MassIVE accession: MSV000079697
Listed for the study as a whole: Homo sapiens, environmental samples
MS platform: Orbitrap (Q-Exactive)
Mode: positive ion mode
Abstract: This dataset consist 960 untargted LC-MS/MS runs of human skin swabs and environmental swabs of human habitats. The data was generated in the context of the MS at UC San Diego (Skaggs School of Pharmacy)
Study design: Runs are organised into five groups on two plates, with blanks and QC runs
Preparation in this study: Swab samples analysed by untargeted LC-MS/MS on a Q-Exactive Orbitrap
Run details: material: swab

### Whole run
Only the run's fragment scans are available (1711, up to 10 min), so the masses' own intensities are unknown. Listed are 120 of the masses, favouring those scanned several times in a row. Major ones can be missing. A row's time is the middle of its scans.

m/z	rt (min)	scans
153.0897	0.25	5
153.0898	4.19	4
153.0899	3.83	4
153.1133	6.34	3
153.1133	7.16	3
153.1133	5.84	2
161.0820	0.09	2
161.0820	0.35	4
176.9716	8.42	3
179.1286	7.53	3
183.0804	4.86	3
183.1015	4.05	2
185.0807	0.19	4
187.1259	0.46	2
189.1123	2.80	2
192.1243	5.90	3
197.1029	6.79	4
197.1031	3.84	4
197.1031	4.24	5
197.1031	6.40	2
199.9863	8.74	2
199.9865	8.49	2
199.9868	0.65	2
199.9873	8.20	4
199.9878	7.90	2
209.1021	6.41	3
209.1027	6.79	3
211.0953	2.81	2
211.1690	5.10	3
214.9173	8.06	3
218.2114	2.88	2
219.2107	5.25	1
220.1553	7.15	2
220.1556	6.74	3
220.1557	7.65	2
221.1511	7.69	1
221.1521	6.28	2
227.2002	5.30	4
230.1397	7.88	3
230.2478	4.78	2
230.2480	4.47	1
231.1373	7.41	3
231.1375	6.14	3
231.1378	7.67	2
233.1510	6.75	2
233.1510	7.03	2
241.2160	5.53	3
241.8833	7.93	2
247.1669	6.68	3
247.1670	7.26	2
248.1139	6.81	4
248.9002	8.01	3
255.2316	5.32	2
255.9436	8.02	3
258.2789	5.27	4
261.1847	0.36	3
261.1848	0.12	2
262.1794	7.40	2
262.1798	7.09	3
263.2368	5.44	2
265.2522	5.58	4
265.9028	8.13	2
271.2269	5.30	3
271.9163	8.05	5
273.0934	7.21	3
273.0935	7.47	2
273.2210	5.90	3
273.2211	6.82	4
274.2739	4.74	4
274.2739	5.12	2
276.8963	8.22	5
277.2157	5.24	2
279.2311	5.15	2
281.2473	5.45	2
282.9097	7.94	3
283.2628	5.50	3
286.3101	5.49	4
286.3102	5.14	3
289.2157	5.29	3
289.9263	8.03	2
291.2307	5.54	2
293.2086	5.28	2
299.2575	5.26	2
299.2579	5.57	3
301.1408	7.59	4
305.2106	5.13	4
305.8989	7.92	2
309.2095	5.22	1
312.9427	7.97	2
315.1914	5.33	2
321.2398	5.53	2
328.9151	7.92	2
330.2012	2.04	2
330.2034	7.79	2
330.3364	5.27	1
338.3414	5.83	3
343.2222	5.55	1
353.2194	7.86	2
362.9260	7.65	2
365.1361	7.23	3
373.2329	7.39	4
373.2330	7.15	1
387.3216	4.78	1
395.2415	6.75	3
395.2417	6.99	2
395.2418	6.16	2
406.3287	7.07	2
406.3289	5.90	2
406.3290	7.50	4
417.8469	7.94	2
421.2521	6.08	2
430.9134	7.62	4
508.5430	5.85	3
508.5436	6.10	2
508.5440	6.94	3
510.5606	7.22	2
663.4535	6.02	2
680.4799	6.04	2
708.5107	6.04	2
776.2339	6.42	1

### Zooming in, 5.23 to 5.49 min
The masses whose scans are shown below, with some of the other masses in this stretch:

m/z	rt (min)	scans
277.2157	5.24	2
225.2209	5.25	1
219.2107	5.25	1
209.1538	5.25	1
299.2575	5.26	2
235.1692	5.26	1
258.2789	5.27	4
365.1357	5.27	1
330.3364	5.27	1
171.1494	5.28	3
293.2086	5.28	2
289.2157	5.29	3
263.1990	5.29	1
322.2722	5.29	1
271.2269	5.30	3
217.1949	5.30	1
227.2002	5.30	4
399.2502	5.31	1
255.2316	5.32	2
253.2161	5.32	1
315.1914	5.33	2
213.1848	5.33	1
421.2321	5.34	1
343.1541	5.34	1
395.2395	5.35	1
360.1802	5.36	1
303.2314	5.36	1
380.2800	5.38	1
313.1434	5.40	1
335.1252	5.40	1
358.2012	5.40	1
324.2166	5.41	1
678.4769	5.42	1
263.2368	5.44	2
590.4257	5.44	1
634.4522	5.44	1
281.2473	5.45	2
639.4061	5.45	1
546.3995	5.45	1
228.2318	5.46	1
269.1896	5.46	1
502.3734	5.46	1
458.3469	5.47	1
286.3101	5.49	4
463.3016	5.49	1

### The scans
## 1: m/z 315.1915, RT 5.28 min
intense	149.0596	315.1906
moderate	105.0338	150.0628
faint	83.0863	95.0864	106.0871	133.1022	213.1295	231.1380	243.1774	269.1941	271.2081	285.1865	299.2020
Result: [M+Na]+ of C18H28O3; best candidate, uncertain: 2-nonoxyethyl benzoate, CCCCCCCCCOCCOC(=O)c1ccccc1. Estimated probability 0.67.
Ranked candidates for C18H28O3 [M+Na]+: 0.67 2-nonoxyethyl benzoate, CCCCCCCCCOCCOC(=O)c1ccccc1 | 0.33 something else
Peak assignments: 315.1906 = C18H28NaO3+ precursor | 149.0596 = C9H9O2+ | 105.0338 = C7H5O+

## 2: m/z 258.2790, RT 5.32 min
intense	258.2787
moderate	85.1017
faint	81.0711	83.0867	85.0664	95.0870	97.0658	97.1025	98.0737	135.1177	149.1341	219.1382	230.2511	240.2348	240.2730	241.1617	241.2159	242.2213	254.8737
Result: Composition C16H36NO+; not identified further. This scan alone may not settle the call.

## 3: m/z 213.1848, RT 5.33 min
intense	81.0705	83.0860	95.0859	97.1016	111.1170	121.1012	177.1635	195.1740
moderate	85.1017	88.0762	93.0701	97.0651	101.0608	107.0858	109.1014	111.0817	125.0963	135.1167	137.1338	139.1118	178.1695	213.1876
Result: [M+H]+ of C13H24O2; a weak lead is delta-Tridecalactone, CCCCCCCCC1CCCC(=O)O1 or something close to it. Estimated probability 0.59.
Peak assignments: 213.1876 = C13H25O2+ precursor | 195.1740 = C13H23O+ | 177.1635 = C13H21+ | 139.1118 = C9H15O+ | 135.1167 = C10H15+ | 125.0963 = C8H13O+ | 111.1170 = C8H15+ | 109.1014 = C8H13+ | 107.0858 = C8H11+ | 101.0608 = C5H9O2+ | 97.1016 = C7H13+ | 97.0651 = C6H9O+ | 95.0859 = C7H11+ | 93.0701 = C7H9+ | 85.1017 = C6H13+ | 83.0860 = C6H11+ | 81.0705 = C6H9+

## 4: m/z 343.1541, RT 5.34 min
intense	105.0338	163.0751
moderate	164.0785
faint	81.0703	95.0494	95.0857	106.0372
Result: [M+H]+ of C20H22O5; best candidate, uncertain: Di(propylene glycol) dibenzoate, CC(COCC(C)OC(=O)c1ccccc1)OC(=O)c1ccccc1. Estimated probability 0.61.
Ranked candidates for C20H22O5 [M+H]+: 0.61 Di(propylene glycol) dibenzoate, CC(COCC(C)OC(=O)c1ccccc1)OC(=O)c1ccccc1 | 0.11 2-(2-benzoyloxypropoxy)propyl benzoate, CC(COC(=O)c1ccccc1)OCC(C)OC(=O)c1ccccc1 | 0.10 3-(3-benzoyloxypropoxy)propyl benzoate, O=C(OCCCOCCCOC(=O)c1ccccc1)c1ccccc1 | 0.09 2-(1-benzoyloxypropan-2-yloxy)propyl benzoate, CC(COC(=O)c1ccccc1)OC(C)COC(=O)c1ccccc1 | 0.09 something else
Peak assignments: 163.0751 = C10H11O2+ | 105.0338 = C7H5O+

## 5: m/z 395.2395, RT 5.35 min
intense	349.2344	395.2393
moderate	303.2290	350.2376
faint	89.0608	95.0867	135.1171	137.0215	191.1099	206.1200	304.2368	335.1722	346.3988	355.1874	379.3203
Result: Tentative composition C20H36NaO6+. Estimated probability 0.67.
Peak assignments: 395.2393 = C20H36NaO6+ precursor | 349.2344 = C19H34NaO4+ | 303.2290 = C18H32NaO2+

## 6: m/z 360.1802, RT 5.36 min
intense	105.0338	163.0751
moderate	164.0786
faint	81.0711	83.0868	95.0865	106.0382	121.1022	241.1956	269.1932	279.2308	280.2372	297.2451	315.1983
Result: Elutes with scan 4, and the two masses fit one molecule, C20H22O5, as [M+H]+ there and [M+NH4]+ here. [M+NH4]+ of C20H22O5; best candidate, uncertain: Di(propylene glycol) dibenzoate, CC(COCC(C)OC(=O)c1ccccc1)OC(=O)c1ccccc1. Estimated probability 0.62.
Ranked candidates for C20H22O5 [M+NH4]+: 0.62 Di(propylene glycol) dibenzoate, CC(COCC(C)OC(=O)c1ccccc1)OC(=O)c1ccccc1 | 0.14 2-(2-benzoyloxypropoxy)propyl benzoate, CC(COC(=O)c1ccccc1)OCC(C)OC(=O)c1ccccc1 | 0.06 2-(1-benzoyloxypropan-2-yloxy)propyl benzoate, CC(COC(=O)c1ccccc1)OC(C)COC(=O)c1ccccc1 | 0.04 3-(3-benzoyloxypropoxy)propyl benzoate, O=C(OCCCOCCCOC(=O)c1ccccc1)c1ccccc1 | 0.14 something else
Peak assignments: 163.0751 = C10H11O2+ | 105.0338 = C7H5O+

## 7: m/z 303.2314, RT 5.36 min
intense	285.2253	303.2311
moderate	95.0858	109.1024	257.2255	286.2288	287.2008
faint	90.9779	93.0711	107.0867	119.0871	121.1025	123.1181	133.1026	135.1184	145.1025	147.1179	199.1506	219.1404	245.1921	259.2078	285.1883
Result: Composition C20H31O2+; not identified further.

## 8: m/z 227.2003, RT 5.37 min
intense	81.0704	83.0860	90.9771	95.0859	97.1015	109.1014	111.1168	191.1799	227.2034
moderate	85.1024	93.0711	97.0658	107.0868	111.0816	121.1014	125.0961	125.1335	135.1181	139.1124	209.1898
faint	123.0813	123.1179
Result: C14H27O2+; most likely C14H26O2 as [M+H]+. No structure assigned. Estimated probability 0.94.
Ranked candidates: 0.25 delta-Tetradecalactone, CCCCCCCCCC1CCCC(=O)O1 as [M+H]+ | 0.07 gamma-Tetradecalactone, CCCCCCCCCCC1CCC(=O)O1 as [M+H]+ | 0.06 hydroxytetradecanoate, CCCCCCCCCCCC(O)CC(=O)O as [M+H-H2O]+ | 0.62 something else
Peak assignments: 227.2034 = C14H27O2+ precursor | 209.1898 = C14H25O+ | 191.1799 = C14H23+ | 139.1124 = C9H15O+ | 125.1335 = C9H17+ | 125.0961 = C8H13O+ | 123.1179 = C9H15+ | 123.0813 = C8H11O+ | 121.1014 = C9H13+ | 111.1168 = C8H15+ | 111.0816 = C7H11O+ | 109.1014 = C8H13+ | 97.1015 = C7H13+ | 97.0658 = C6H9O+ | 95.0859 = C7H11+ | 83.0860 = C6H11+ | 81.0704 = C6H9+

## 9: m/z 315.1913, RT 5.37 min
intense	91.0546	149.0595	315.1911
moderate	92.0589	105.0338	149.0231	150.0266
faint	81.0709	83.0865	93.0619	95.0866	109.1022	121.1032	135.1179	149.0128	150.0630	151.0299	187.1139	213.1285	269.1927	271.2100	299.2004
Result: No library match. Formula: undetermined. Low-mass fragments fit 91.0546 C7H7+. Often a marker: 91.0546 (benzyl or tropylium); isomers are possible.

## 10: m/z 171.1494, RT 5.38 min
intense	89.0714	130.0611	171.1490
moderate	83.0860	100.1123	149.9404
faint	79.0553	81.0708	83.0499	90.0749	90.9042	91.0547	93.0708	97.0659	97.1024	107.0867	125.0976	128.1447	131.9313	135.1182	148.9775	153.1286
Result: C9H19N2O+; most likely C9H18N2O as [M+H]+. No structure assigned. Estimated probability 0.90.
Ranked candidates for C9H18N2O [M+H]+: 0.13 1-Cyclohexyl-3-ethylurea, CCNC(=O)NC1CCCCC1 | 0.87 something else
Peak assignments: 171.1490 = C9H19N2O+ precursor | 100.1123 = C6H14N+ | 89.0714 = C3H9N2O+ | 83.0860 = C6H11+

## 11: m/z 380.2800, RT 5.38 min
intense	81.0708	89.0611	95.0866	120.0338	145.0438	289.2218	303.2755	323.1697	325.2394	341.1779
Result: Composition C22H38NO4+; not identified further. This scan alone may not settle the call. Much of the strong signal is not assigned to this ion.

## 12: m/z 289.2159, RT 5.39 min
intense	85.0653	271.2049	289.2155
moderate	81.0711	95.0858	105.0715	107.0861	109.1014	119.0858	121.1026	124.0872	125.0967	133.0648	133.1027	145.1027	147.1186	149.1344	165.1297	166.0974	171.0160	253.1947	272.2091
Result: Composition C19H29O2+; not identified further. This scan alone may not settle the call.

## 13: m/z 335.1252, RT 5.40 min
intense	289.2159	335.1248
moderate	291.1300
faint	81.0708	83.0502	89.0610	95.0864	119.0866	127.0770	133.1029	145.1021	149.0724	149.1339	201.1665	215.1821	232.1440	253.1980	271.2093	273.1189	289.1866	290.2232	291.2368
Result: Composition C19H20NaO4+; not identified further. Another ion of the same compound would help confirm this.

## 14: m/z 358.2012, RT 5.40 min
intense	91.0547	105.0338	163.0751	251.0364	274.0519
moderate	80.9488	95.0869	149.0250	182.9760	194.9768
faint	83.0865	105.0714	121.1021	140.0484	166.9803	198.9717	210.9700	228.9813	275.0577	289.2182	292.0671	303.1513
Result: Tentative composition C21H28NO4+.

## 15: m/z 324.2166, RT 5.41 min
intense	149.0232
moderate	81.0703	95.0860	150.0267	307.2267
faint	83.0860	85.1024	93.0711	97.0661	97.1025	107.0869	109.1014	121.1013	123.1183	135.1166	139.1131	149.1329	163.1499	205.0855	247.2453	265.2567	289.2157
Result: C18H30NO4+; most likely C18H26O4 as [M+NH4]+. No structure assigned. Estimated probability 0.98. Likely class: Benzene and substituted derivatives.
Ranked candidates for C18H26O4 [M+NH4]+: 0.11 1-O-butyl 2-O-hexyl benzene-1,2-dicarboxylate, CCCCCCOC(=O)c1ccccc1C(=O)OCCCC | 0.89 something else
Peak assignments: 149.1329 = C11H17+ | 149.0232 = C8H5O3+ | 135.1166 = C10H15+ | 121.1013 = C9H13+ | 109.1014 = C8H13+ | 95.0860 = C7H11+ | 83.0860 = C6H11+ | 81.0703 = C6H9+

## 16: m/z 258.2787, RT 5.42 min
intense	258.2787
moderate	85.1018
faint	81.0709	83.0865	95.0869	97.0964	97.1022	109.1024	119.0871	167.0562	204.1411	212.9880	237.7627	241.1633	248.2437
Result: Composition C16H36NO+; not identified further. This scan alone may not settle the call. Estimated probability 0.97.
Peak assignments: 258.2787 = C16H36NO+ precursor | 97.1022 = C7H13+ | 85.1018 = C6H13+ | 83.0865 = C6H11+ | 81.0709 = C6H9+

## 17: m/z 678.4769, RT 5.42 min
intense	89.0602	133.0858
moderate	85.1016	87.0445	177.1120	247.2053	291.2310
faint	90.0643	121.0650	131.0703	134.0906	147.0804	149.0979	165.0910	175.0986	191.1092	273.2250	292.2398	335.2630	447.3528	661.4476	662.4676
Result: [M+NH4]+ of C35H64O11; a weak lead is CCCCCCCCCc1ccc(OCCOCCOCCOCCOCCOCCOCCOCCOCCOCCO)cc1 or something close to it. Estimated probability 0.52.
Ranked candidates for C35H64O11 [M+NH4]+: 0.18 CCCCCCCCCc1ccc(OCCOCCOCCOCCOCCOCCOCCOCCOCCOCCO)cc1 | 0.14 CCCCCCC(C)(C)c1ccc(OCCOCCOCCOCCOCCOCCOCCOCCOCCOCCO)cc1 | 0.06 CC(C)CC(C)CC(C)c1ccc(OCCOCCOCCOCCOCCOCCOCCOCCOCCOCCO)cc1 | 0.62 something else
Peak assignments: 247.2053 = C17H27O+ | 177.1120 = C8H17O4+ | 165.0910 = C10H13O2+ | 147.0804 = C10H11O+ | 133.0858 = C6H13O3+ | 131.0703 = C6H11O3+ | 121.0650 = C8H9O+ | 89.0602 = C4H9O2+ | 87.0445 = C4H7O2+ | 85.1016 = C6H13+

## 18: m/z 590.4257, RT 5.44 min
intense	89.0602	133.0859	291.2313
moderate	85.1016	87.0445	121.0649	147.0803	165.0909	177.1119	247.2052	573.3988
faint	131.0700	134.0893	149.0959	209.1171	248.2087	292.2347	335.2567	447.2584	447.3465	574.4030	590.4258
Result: [M+NH4]+ of C31H56O9; a weak lead is CCCCCCCCCc1ccc(OCCOCCOCCOCCOCCOCCOCCOCCO)cc1 or something close to it. Estimated probability 0.52.
Ranked candidates for C31H56O9 [M+NH4]+: 0.30 CCCCCCCCCc1ccc(OCCOCCOCCOCCOCCOCCOCCOCCO)cc1 | 0.20 CCCCCCC(C)(C)c1ccc(OCCOCCOCCOCCOCCOCCOCCOCCO)cc1 | 0.50 something else
Peak assignments: 590.4258 = C31H60NO9+ precursor | 573.3988 = C31H57O9+ | 447.3465 = C28H47O4+ | 447.2584 = C22H39O9+ | 247.2052 = C17H27O+ | 209.1171 = C12H17O3+ | 165.0909 = C10H13O2+ | 149.0959 = C10H13O+ | 147.0803 = C10H11O+ | 131.0700 = C6H11O3+ | 121.0649 = C8H9O+ | 87.0445 = C4H7O2+ | 85.1016 = C6H13+

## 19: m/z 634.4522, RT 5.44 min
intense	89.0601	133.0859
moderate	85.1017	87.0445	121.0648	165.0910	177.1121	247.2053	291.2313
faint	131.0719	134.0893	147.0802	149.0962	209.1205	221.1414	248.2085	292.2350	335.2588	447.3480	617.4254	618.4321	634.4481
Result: [M+NH4]+, C33H60O10, CCCCCCCCCc1ccc(OCCOCCOCCOCCOCCOCCOCCOCCOCCO)cc1, Nonoxynol-9 [level 2].
Peak assignments: 634.4481 = C33H64NO10+ precursor | 617.4254 = C33H61O10+ | 335.2588 = C21H35O3+ from *CCOCCOCCOc1ccc(CCCCCCCCC)cc1 | 247.2053 = C17H27O+ from *CCOc1ccc(CCCCCCCCC)cc1 | 177.1121 = C8H17O4+ from *CCOCCOCCOCCO | 165.0910 = C10H13O2+ | 149.0962 = C10H13O+ | 147.0802 = C10H11O+ | 133.0859 = C6H13O3+ from *CCOCCOCCO | 121.0648 = C8H9O+ | 89.0601 = C4H9O2+ from *CCOCCO | 87.0445 = C4H7O2+ | 85.1017 = C6H13+ from *CCCCCC

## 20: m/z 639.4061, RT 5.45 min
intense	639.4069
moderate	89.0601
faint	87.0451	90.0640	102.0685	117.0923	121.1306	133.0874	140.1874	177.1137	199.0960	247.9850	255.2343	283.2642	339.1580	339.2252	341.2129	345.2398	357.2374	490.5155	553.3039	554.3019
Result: Appears at about the same time as scan 19, and together they fit one molecule, C33H60O10, as [M+NH4]+ there and [M+Na]+ here. That would make the ion C33H60NaO10+.
Ranked candidates for C33H60O10 [M+Na]+: 0.29 Nonoxynol-9, CCCCCCCCCc1ccc(OCCOCCOCCOCCOCCOCCOCCOCCOCCO)cc1 | 0.12 CCCCCCC(C)(C)c1ccc(OCCOCCOCCOCCOCCOCCOCCOCCOCCO)cc1 | 0.03 CCC(C)(C)CC(C)(C)c1ccc(OCCOCCOCCOCCOCCOCCOCCOCCOCCO)cc1 (in silico) | 0.56 something else
Peak assignments: 639.4069 = C33H60NaO10+ precursor | 345.2398 = C20H34NaO3+ | 283.2642 = C18H35O2+ | 199.0960 = C10H15O4+ | 89.0601 = C4H9O2+ | 87.0451 = C4H7O2+

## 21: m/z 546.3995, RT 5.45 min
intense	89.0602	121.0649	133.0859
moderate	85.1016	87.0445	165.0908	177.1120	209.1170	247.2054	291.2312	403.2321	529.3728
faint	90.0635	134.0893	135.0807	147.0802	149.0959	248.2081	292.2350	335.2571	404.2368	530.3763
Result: [M+NH4]+ of C29H52O8; a weak lead is CCCCCCCCCc1ccc(OCCOCCOCCOCCOCCOCCOCCO)cc1 or something close to it. Estimated probability 0.52.
Ranked candidates for C29H52O8 [M+NH4]+: 0.22 CCCCCCCCCc1ccc(OCCOCCOCCOCCOCCOCCOCCO)cc1 | 0.18 CCCCCCC(C)(C)c1ccc(OCCOCCOCCOCCOCCOCCOCCO)cc1 | 0.60 something else
Peak assignments: 529.3728 = C29H53O8+ | 403.2321 = C20H35O8+ | 247.2054 = C17H27O+ | 209.1170 = C12H17O3+ | 165.0908 = C10H13O2+ | 149.0959 = C10H13O+ | 147.0802 = C10H11O+ | 135.0807 = C9H11O+ | 121.0649 = C8H9O+ | 87.0445 = C4H7O2+ | 85.1016 = C6H13+

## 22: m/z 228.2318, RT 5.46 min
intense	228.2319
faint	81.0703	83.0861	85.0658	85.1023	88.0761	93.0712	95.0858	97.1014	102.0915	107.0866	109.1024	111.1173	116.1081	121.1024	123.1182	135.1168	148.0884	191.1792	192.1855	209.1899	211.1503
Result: C14H30NO+; most likely C14H29NO as [M+H]+. No structure assigned. Estimated probability 0.89.
Ranked candidates for C14H29NO [M+H]+: 0.15 Tetradecanamide, CCCCCCCCCCCCCC(N)=O | 0.85 something else
Peak assignments: 228.2319 = C14H30NO+ precursor | 116.1081 = C6H14NO+ | 111.1173 = C8H15+ | 107.0866 = C8H11+ | 102.0915 = C5H12NO+ | 97.1014 = C7H13+ | 95.0858 = C7H11+ | 88.0761 = C4H10NO+ | 85.1023 = C6H13+ | 85.0658 = C5H9O+ | 83.0861 = C6H11+ | 81.0703 = C6H9+

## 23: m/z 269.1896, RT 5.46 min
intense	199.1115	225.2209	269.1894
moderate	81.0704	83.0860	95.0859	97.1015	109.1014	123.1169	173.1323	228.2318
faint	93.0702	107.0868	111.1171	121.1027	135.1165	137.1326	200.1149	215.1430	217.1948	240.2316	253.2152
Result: Tentative composition C19H25O+. This scan alone may not settle the call. Estimated probability 0.76.
Peak assignments: 269.1894 = C19H25O+ precursor | 215.1430 = C15H19O+ | 199.1115 = C14H15O+ | 173.1323 = C13H17+ | 137.1326 = C10H17+ | 135.1165 = C10H15+ | 123.1169 = C9H15+ | 111.1171 = C8H15+ | 109.1014 = C8H13+ | 97.1015 = C7H13+ | 95.0859 = C7H11+ | 93.0702 = C7H9+ | 83.0860 = C6H11+ | 81.0704 = C6H9+

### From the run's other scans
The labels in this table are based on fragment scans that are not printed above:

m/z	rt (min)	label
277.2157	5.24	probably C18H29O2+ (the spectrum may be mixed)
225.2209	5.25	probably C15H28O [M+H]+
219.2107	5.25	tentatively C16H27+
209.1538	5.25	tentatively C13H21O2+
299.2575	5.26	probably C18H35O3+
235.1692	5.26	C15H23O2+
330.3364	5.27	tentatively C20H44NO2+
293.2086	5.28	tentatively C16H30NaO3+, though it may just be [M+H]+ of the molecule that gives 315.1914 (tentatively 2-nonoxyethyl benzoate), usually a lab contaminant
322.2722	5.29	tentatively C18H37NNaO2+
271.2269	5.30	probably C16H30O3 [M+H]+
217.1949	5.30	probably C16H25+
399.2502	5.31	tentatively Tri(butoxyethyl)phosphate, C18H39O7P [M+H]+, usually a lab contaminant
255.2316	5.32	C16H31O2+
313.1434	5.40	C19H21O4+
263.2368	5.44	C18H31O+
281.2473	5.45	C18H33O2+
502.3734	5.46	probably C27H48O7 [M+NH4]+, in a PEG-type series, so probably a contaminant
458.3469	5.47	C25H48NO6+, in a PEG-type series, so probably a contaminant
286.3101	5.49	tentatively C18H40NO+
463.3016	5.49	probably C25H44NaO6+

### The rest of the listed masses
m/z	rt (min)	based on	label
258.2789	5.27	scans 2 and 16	probably C16H36NO+
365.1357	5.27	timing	probably [M+Na]+ of the molecule that gives 343.1541 (tentatively Di(propylene glycol) dibenzoate), usually a lab contaminant
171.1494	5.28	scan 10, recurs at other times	probably C9H18N2O [M+H]+ (perhaps background, or a peak's tail)
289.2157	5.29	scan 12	probably C19H29O2+
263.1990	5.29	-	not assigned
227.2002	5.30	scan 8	probably C14H26O2 [M+H]+
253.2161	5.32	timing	probably [M+H-H2O]+ of the molecule that gives 271.2269 (C16H30O3)
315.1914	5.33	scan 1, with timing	tentatively 2-nonoxyethyl benzoate, C18H28O3 [M+Na]+, usually a lab contaminant, though it may just be [M+2Na-H]+ of the molecule that gives 271.2269 (C16H30O3)
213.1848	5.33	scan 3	tentatively delta-Tridecalactone or an isomer, C13H24O2 [M+H]+
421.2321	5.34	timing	probably [M+Na]+ of the molecule that gives 399.2502 (tentatively Tri(butoxyethyl)phosphate), usually a lab contaminant
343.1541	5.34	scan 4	tentatively Di(propylene glycol) dibenzoate, C20H22O5 [M+H]+, usually a lab contaminant
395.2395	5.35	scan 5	tentatively C20H36NaO6+
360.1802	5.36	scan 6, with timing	probably [M+NH4]+ of the molecule that gives 343.1541 (tentatively Di(propylene glycol) dibenzoate), usually a lab contaminant
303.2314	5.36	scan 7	probably C20H31O2+
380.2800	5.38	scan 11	probably C22H38NO4+ (the spectrum may be mixed)
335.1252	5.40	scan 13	probably C19H20NaO4+
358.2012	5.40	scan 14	tentatively C21H28NO4+
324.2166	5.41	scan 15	probably C18H26O4 [M+NH4]+
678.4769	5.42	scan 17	tentatively CCCCCCCCCc1ccc(OCCOCCOCCOCCOCCOCCOCCOCCOCCOCCO)cc1 or an isomer, C35H64O11 [M+NH4]+, usually a lab contaminant
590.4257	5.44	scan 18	tentatively CCCCCCCCCc1ccc(OCCOCCOCCOCCOCCOCCOCCOCCO)cc1 or an isomer, C31H56O9 [M+NH4]+, usually a lab contaminant
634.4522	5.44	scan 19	putatively Nonoxynol-9, C33H60O10 [M+NH4]+, usually a lab contaminant
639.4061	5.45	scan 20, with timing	probably [M+Na]+ of the molecule that gives 634.4522 (putatively Nonoxynol-9), usually a lab contaminant
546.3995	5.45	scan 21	tentatively CCCCCCCCCc1ccc(OCCOCCOCCOCCOCCOCCOCCO)cc1 or an isomer, C29H52O8 [M+NH4]+, usually a lab contaminant
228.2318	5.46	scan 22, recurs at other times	probably C14H29NO [M+H]+ (perhaps background, or a peak's tail)
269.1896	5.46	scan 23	tentatively C19H25O+

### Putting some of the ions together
- At 5.30 min, 2 masses probably come from one molecule, C16H30O3: 271.2269 [M+H]+ and 253.2161 [M+H-H2O]+.
- At 5.31 min, 2 masses probably come from one molecule, tentatively Tri(butoxyethyl)phosphate (C18H39O7P), usually a lab contaminant: 399.2502 [M+H]+ and 421.2321 [M+Na]+.
- At 5.34 min, 3 masses probably come from one molecule, tentatively Di(propylene glycol) dibenzoate (C20H22O5), usually a lab contaminant: 343.1541 [M+H]+, 365.1357 [M+Na]+ and 360.1802 [M+NH4]+.
- At 5.44 min, 2 masses probably come from one molecule, putatively Nonoxynol-9 (C33H60O10), usually a lab contaminant: 634.4522 [M+NH4]+ and 639.4061 [M+Na]+.